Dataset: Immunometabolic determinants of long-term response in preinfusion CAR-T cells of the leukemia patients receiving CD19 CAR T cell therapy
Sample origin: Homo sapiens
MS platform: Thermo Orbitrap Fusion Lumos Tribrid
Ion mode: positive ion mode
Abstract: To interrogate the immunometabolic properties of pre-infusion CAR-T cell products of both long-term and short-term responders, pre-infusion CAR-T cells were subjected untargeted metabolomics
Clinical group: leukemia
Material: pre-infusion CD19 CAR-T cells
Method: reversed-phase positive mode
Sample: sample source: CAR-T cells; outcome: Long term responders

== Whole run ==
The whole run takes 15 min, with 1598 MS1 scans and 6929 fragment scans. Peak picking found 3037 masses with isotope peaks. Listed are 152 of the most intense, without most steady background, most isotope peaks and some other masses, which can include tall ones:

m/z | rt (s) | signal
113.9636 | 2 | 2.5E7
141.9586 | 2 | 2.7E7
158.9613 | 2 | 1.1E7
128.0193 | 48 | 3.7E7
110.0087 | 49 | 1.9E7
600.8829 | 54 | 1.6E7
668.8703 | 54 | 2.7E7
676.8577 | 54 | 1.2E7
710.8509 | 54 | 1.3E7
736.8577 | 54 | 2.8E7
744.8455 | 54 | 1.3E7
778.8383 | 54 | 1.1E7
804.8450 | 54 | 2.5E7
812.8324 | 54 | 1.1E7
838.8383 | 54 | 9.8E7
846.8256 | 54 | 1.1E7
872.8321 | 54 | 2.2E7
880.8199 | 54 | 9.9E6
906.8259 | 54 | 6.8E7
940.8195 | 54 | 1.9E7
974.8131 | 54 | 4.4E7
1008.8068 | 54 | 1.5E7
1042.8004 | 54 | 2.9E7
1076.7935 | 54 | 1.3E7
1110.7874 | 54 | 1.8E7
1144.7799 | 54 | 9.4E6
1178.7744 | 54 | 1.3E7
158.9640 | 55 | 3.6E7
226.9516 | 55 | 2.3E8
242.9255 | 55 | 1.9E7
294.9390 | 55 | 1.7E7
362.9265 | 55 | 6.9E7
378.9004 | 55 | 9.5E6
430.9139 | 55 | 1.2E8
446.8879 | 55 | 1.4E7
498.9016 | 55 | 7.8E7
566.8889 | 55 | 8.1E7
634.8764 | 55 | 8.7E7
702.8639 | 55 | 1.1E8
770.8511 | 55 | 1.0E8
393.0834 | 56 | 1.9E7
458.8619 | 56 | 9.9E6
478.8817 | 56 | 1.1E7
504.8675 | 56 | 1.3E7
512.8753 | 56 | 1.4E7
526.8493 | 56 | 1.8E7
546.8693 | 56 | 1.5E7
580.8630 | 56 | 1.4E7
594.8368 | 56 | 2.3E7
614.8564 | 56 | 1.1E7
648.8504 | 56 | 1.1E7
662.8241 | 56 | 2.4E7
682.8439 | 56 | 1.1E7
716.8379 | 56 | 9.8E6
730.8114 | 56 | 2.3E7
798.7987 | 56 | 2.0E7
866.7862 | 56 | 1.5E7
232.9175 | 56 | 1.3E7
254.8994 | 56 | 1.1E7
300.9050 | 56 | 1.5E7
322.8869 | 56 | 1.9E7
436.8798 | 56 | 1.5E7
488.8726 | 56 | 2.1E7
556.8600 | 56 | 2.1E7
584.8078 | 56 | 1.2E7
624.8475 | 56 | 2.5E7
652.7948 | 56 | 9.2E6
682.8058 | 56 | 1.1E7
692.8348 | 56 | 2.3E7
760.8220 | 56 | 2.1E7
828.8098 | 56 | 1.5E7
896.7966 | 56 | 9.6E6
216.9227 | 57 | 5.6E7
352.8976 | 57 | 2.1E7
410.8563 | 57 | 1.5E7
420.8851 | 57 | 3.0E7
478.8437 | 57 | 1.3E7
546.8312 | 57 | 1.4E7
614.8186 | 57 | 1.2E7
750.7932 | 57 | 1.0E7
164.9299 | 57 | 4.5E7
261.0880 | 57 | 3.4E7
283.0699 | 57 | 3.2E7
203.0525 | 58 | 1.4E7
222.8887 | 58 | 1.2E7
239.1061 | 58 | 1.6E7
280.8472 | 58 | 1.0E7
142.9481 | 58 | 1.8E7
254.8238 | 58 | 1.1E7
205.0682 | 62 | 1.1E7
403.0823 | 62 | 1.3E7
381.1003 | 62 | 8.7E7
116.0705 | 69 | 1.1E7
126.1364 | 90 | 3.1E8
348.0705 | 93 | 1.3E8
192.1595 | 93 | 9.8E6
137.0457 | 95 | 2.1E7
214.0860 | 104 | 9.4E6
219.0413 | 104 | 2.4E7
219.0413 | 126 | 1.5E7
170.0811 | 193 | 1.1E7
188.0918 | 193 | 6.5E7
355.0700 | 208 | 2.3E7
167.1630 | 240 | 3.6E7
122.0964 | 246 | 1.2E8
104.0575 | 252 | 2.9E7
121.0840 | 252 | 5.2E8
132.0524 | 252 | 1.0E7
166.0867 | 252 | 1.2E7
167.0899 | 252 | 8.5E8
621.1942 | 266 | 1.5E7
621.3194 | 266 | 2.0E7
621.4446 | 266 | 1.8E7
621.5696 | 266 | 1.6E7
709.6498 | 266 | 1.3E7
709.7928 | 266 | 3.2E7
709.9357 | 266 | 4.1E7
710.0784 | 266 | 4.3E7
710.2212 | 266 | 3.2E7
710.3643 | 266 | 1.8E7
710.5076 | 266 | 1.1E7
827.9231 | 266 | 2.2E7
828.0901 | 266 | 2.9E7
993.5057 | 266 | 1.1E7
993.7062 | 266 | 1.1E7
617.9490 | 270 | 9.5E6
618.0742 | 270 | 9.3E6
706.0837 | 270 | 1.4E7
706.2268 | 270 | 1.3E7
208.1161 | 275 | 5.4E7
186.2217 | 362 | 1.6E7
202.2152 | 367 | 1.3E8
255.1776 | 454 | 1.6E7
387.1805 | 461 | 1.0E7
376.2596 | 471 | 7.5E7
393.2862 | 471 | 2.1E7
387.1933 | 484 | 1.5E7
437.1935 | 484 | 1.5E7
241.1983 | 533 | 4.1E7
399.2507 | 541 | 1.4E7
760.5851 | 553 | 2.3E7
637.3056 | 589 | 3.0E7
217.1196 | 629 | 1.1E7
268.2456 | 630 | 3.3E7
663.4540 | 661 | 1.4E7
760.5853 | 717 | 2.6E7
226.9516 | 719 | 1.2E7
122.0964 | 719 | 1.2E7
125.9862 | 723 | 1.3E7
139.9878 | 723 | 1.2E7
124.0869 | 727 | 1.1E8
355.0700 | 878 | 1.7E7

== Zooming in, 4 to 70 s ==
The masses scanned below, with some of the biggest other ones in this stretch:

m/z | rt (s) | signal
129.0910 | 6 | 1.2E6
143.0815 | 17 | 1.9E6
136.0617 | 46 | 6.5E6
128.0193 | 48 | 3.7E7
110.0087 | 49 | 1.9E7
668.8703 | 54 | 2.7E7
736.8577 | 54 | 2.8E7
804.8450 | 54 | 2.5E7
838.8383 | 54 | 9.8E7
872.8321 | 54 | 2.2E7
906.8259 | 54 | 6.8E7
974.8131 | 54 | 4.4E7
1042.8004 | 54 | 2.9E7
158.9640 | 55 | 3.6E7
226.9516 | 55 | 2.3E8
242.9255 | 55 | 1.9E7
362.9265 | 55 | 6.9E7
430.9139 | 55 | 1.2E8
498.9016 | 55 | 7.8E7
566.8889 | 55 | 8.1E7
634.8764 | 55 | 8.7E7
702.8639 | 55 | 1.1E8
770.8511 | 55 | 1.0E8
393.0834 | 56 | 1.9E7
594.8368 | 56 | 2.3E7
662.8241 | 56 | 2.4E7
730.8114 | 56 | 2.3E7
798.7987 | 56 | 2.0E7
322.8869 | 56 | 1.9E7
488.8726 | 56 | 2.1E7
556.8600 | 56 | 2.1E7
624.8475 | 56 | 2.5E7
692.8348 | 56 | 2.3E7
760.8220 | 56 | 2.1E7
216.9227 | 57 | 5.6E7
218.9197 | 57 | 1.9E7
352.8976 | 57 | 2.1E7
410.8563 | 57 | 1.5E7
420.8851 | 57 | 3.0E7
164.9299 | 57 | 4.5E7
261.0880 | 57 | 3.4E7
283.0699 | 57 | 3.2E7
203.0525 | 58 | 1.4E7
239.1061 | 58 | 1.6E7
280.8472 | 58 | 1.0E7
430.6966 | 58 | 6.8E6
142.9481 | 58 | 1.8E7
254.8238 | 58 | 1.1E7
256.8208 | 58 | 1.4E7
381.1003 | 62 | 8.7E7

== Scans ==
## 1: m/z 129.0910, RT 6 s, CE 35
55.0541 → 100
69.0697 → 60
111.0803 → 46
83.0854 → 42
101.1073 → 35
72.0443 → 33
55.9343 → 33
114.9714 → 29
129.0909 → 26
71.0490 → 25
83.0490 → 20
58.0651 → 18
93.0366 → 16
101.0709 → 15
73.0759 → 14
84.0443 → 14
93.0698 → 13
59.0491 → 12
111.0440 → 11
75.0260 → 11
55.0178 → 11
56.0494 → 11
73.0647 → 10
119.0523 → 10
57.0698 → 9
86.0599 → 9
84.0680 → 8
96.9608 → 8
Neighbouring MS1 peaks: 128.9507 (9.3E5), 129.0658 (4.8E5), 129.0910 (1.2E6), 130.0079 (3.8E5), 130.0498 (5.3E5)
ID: The ion is C7H13O2+. A better scan would help confirm this. Estimated probability 0.98. The spectrum may be mixed.
Annotated peaks: 55.0178 = C3H3O+; 55.0541 = C4H7+; 57.0698 = C4H9+; 59.0491 = C3H7O+; 69.0697 = C5H9+; 71.0490 = C4H7O+; 73.0647 = C4H9O+; 83.0490 = C5H7O+; 83.0854 = C6H11+; 93.0698 = C7H9+; 111.0803 = C7H11O+; 129.0909 = precursor

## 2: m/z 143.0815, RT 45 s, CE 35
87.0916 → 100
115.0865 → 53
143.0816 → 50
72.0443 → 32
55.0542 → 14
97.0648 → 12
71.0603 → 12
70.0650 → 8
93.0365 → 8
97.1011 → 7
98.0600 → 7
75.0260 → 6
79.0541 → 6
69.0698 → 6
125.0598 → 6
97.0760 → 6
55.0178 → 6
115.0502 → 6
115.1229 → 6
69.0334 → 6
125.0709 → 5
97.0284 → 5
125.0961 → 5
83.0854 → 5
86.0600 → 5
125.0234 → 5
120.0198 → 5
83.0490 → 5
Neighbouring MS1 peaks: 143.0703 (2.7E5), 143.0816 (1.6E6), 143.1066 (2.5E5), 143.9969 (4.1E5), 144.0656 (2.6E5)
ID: The ion is C6H11N2O2+. Estimated probability 0.99.
Annotated peaks: 55.0178 = C3H3O+; 55.0542 = C4H7+; 69.0334 = C4H5O+; 69.0698 = C5H9+; 70.0650 = C4H8N+; 71.0603 = C3H7N2+; 72.0443 = C3H6NO+; 83.0490 = C5H7O+; 86.0600 = C4H8NO+; 87.0916 = C4H11N2+; 97.0284 = C5H5O2+; 97.0760 = C5H9N2+; 98.0600 = C5H8NO+; 115.0502 = C4H7N2O2+; 115.0865 = C5H11N2O+; 125.0709 = C6H9N2O+; 143.0816 = precursor

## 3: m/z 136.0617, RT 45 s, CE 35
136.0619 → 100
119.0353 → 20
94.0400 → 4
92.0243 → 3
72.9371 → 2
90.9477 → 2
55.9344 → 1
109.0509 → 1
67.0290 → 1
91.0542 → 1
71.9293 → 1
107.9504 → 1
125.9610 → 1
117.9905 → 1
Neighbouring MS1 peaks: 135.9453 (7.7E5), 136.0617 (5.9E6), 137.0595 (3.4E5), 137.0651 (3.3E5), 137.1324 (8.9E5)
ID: [M+H]+, C5H5N5, Nc1ncnc2[nH]cnc12, Adenine [level 2] Isomers are not excluded. Compound class: Imidazopyrimidines.
Annotated peaks: 67.0290 = C3H3N2+; 92.0243 = C4H2N3+; 94.0400 = C4H4N3+; 109.0509 = C4H5N4+; 119.0353 = C5H3N4+; 136.0619 = precursor

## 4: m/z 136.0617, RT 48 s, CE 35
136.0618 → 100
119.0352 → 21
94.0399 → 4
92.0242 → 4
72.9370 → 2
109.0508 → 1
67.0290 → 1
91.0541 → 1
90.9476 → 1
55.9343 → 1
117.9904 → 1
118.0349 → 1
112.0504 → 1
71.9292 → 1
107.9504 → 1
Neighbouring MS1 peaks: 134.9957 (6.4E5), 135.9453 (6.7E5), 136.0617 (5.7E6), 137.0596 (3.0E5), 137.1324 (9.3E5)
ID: Neutral formula C5H5N5 ([M+H]+); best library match Adenine, SMILES Nc1ncnc2[nH]cnc12. No standard was run, so an isomer is possible. (Imidazopyrimidines).
Annotated peaks: 67.0290 = C3H3N2+; 92.0242 = C4H2N3+; 94.0399 = C4H4N3+; 109.0508 = C4H5N4+; 119.0352 = C5H3N4+; 136.0618 = precursor

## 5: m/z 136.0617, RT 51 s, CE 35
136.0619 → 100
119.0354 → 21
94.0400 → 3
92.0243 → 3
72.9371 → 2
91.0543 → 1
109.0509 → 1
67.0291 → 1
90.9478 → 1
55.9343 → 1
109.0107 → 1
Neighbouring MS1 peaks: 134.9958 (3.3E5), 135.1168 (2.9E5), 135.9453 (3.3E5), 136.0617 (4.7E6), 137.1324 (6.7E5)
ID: C5H5N5, seen as [M+H]+. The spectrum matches Adenine, Nc1ncnc2[nH]cnc12 (MSI level 2). Compound class: Imidazopyrimidines.
Annotated peaks: 67.0291 = C3H3N2+; 92.0243 = C4H2N3+; 94.0400 = C4H4N3+; 109.0509 = C4H5N4+; 119.0354 = C5H3N4+; 136.0619 = precursor

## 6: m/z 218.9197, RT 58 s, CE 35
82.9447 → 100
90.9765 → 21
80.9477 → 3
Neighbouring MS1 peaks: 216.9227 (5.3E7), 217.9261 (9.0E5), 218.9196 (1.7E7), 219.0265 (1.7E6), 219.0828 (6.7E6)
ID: Best ion formula, uncertain: C3HCl2F3NaO2+. Estimated probability 0.58.
Annotated peaks: 82.9447 = CHCl2+
Candidates for C3HCl2F3O2 [M+Na]+, with the chance of each: dichloromethyl 2,2,2-trifluoroacetate, O=C(OC(Cl)Cl)C(F)(F)F (0.36); none of these (0.64)

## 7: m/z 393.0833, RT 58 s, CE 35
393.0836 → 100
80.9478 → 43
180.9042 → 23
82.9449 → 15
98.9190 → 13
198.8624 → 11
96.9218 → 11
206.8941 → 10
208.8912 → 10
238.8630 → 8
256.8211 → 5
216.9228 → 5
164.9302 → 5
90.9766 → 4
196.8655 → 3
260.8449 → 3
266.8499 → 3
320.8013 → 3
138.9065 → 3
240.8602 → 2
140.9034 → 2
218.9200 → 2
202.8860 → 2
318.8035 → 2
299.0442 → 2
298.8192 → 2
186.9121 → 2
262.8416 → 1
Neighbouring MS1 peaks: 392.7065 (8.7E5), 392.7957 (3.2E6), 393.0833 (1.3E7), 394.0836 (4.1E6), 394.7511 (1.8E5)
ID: Reads as inorganic or metal-containing ion. Estimated probability 0.80.

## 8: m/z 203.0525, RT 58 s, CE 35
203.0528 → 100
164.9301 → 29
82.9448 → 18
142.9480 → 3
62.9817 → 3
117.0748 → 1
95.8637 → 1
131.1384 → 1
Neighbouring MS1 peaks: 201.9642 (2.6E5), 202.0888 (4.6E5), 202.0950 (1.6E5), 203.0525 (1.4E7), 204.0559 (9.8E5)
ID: Reads as inorganic or metal-containing ion. Estimated probability 0.80.

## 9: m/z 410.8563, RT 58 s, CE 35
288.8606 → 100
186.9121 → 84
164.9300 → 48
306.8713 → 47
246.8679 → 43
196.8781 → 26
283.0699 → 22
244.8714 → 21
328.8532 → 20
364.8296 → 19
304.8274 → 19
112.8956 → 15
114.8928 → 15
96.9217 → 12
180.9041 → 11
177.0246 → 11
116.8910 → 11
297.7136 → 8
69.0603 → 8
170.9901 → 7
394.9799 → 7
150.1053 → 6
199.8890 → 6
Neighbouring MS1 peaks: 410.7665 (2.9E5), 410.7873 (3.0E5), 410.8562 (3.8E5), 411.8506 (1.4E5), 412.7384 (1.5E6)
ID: Reads as inorganic or metal-containing ion. Estimated probability 0.80. The spectrum may be mixed.

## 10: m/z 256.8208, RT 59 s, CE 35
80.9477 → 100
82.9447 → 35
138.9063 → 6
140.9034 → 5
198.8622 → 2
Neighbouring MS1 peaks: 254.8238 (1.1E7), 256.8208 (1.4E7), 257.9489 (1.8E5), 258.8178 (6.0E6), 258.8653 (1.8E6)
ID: Reads as inorganic or metal-containing ion. Estimated probability 0.80.

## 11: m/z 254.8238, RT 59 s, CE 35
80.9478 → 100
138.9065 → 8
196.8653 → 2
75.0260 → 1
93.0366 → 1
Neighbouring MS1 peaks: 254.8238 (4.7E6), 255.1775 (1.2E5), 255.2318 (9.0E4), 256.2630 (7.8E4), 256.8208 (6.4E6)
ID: Reads as salt cluster ion (Cl4Na5+). Estimated probability 0.97.

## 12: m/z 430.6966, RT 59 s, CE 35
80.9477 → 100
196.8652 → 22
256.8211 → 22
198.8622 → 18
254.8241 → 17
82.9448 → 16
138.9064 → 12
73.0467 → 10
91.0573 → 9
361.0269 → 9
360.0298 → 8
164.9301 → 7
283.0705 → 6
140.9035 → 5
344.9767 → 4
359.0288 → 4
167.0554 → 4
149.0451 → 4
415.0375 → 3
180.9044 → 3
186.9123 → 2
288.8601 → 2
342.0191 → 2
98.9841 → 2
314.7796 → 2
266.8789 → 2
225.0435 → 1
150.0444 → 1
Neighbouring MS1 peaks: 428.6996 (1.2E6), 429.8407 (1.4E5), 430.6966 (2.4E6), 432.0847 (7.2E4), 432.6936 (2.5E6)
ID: Reads as inorganic or metal-containing ion. Estimated probability 0.80.

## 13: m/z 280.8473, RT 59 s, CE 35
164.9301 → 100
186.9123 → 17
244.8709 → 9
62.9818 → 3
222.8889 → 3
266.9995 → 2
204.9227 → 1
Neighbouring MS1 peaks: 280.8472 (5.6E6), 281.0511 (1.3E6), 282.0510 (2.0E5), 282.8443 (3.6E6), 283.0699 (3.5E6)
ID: Reads as inorganic or metal-containing ion. Estimated probability 0.80.

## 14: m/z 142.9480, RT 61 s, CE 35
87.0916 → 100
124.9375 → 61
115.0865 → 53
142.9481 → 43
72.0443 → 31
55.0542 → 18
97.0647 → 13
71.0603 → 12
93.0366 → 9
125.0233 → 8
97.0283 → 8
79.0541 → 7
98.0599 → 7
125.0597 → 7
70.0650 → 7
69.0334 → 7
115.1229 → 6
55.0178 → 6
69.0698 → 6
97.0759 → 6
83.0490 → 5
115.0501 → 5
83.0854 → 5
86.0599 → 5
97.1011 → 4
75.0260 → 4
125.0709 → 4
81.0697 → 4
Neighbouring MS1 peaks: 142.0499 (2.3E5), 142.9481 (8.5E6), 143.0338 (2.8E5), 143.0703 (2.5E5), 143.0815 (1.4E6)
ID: Mass differences fit H2O to 124.9375. No formula scored well. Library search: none.

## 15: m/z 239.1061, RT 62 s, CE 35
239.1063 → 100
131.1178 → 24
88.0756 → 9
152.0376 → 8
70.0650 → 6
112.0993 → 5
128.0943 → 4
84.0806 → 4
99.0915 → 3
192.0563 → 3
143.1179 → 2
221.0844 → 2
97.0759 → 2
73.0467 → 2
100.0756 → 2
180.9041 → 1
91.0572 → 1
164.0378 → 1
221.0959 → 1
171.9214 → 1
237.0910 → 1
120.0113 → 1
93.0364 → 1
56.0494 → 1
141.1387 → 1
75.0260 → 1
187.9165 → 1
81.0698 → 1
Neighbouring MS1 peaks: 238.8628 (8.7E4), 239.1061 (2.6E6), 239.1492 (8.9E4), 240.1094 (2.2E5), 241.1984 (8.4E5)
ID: [M+H]+ of 4-(2-Hydroxyethyl)-1-piperazineethanesulfonic acid (C8H18N2O4S); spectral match. O=S(=O)(O)CCN1CCN(CCO)CC1 Regioisomers cannot be ruled out by MS2. Compound class: Diazinanes.
Annotated peaks: 70.0650 = C4H8N+; 84.0806 = C5H10N+; 88.0756 = C4H10NO+; 97.0759 = C5H9N2+; 99.0915 = C5H11N2+; 100.0756 = C5H10NO+; 131.1178 = C6H15N2O+ (*N1CCN(CCO)CC1); 143.1179 = C7H15N2O+ (*CN1CCN(CCO)CC1); 152.0376 = C4H10NO3S+; 164.0378 = C5H10NO3S+; 221.0959 = C8H17N2O3S+; 239.1063 = precursor

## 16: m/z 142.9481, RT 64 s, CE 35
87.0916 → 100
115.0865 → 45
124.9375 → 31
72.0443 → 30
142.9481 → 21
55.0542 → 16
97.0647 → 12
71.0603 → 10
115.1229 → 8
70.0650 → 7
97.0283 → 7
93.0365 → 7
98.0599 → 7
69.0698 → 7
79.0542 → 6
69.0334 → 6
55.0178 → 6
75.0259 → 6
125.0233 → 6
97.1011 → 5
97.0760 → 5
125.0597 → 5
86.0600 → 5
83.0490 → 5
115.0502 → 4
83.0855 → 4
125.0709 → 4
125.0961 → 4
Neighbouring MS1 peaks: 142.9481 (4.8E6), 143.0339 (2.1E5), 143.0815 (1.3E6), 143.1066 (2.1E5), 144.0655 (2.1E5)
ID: Mass differences fit H2O to 124.9375. No formula scored well. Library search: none.

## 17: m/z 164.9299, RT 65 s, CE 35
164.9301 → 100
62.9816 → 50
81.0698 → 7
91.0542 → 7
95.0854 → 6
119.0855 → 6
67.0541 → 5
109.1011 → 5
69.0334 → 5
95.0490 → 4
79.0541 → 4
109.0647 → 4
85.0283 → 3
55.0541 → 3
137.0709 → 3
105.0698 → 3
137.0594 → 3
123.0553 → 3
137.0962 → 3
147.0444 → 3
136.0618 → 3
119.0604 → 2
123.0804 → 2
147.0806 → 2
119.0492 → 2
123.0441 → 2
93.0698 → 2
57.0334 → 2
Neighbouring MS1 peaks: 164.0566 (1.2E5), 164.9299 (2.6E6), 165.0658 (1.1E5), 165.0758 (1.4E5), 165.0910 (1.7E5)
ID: No formula scored well. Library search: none.

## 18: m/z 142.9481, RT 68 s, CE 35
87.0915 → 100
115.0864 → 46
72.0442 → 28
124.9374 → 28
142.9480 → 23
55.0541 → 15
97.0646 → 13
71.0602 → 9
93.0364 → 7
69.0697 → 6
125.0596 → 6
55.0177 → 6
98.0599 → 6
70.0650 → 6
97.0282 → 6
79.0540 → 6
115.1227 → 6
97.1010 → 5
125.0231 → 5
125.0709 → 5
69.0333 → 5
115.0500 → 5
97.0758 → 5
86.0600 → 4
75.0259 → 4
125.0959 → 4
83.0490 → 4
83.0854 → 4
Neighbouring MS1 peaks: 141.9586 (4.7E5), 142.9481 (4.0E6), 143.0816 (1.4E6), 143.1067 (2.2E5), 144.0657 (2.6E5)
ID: Mass differences fit H2O to 124.9374. No formula scored well. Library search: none.

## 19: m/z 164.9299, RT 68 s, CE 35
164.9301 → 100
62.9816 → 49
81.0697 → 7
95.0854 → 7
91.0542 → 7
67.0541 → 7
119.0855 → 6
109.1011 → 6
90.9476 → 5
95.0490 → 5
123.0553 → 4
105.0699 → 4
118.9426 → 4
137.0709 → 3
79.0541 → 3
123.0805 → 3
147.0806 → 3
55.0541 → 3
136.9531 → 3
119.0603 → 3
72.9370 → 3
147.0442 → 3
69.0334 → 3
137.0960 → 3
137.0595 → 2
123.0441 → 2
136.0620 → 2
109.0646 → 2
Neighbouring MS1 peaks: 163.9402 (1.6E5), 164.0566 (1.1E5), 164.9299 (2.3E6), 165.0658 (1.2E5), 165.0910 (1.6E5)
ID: No formula scored well. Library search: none.

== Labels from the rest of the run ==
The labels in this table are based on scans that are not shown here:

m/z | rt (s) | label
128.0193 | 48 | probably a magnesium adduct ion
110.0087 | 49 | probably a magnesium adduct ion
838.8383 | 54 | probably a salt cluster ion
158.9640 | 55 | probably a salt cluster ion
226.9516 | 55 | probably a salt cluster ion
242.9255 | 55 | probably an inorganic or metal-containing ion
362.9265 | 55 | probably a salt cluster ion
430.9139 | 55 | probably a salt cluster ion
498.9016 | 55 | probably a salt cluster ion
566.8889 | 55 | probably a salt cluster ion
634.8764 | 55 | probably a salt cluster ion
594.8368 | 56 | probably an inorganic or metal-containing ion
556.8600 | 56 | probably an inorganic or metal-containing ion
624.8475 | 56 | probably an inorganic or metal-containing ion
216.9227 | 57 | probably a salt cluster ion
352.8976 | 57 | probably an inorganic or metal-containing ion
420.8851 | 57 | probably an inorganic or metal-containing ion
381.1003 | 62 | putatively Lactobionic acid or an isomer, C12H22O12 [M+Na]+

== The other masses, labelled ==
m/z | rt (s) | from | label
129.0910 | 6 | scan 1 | probably C7H13O2+ (the spectrum may be mixed)
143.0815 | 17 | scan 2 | C6H11N2O2+
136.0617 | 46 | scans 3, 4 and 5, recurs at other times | putatively Adenine, C5H5N5 [M+H]+ (perhaps background, or a peak's tail)
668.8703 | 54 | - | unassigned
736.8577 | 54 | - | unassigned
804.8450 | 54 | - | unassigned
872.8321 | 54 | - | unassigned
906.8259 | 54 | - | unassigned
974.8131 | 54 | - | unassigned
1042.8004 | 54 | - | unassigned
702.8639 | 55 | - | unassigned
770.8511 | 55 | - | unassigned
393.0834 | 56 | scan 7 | probably an inorganic or metal-containing ion
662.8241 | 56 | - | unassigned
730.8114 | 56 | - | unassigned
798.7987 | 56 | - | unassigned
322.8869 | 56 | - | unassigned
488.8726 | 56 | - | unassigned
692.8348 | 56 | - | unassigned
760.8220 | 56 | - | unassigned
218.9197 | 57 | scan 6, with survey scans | probably an isotope peak of 216.9227, and not the ion that its scan alone suggests
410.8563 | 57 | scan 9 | probably an inorganic or metal-containing ion
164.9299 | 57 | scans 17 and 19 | unassigned
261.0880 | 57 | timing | probably [M+Na]+ of the molecule that gives 239.1061 (C8H18N2O4S), usually a lab contaminant
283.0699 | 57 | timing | probably [M+2Na-H]+ of the molecule that gives 239.1061 (C8H18N2O4S), usually a lab contaminant
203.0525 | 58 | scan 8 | probably an inorganic or metal-containing ion
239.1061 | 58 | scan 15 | putatively 4-(2-Hydroxyethyl)-1-piperazineethanesulfonic acid, C8H18N2O4S [M+H]+, usually a lab contaminant
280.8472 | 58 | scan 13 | probably an inorganic or metal-containing ion
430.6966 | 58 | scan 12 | probably an inorganic or metal-containing ion
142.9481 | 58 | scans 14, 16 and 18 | unassigned
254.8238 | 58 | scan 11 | probably a salt cluster ion
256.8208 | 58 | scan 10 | probably an inorganic or metal-containing ion

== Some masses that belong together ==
- At 58 s, 3 masses probably come from one molecule, putatively 4-(2-Hydroxyethyl)-1-piperazineethanesulfonic acid (C8H18N2O4S), usually a lab contaminant: 239.1061 [M+H]+, 261.0880 [M+Na]+ and 283.0699 [M+2Na-H]+.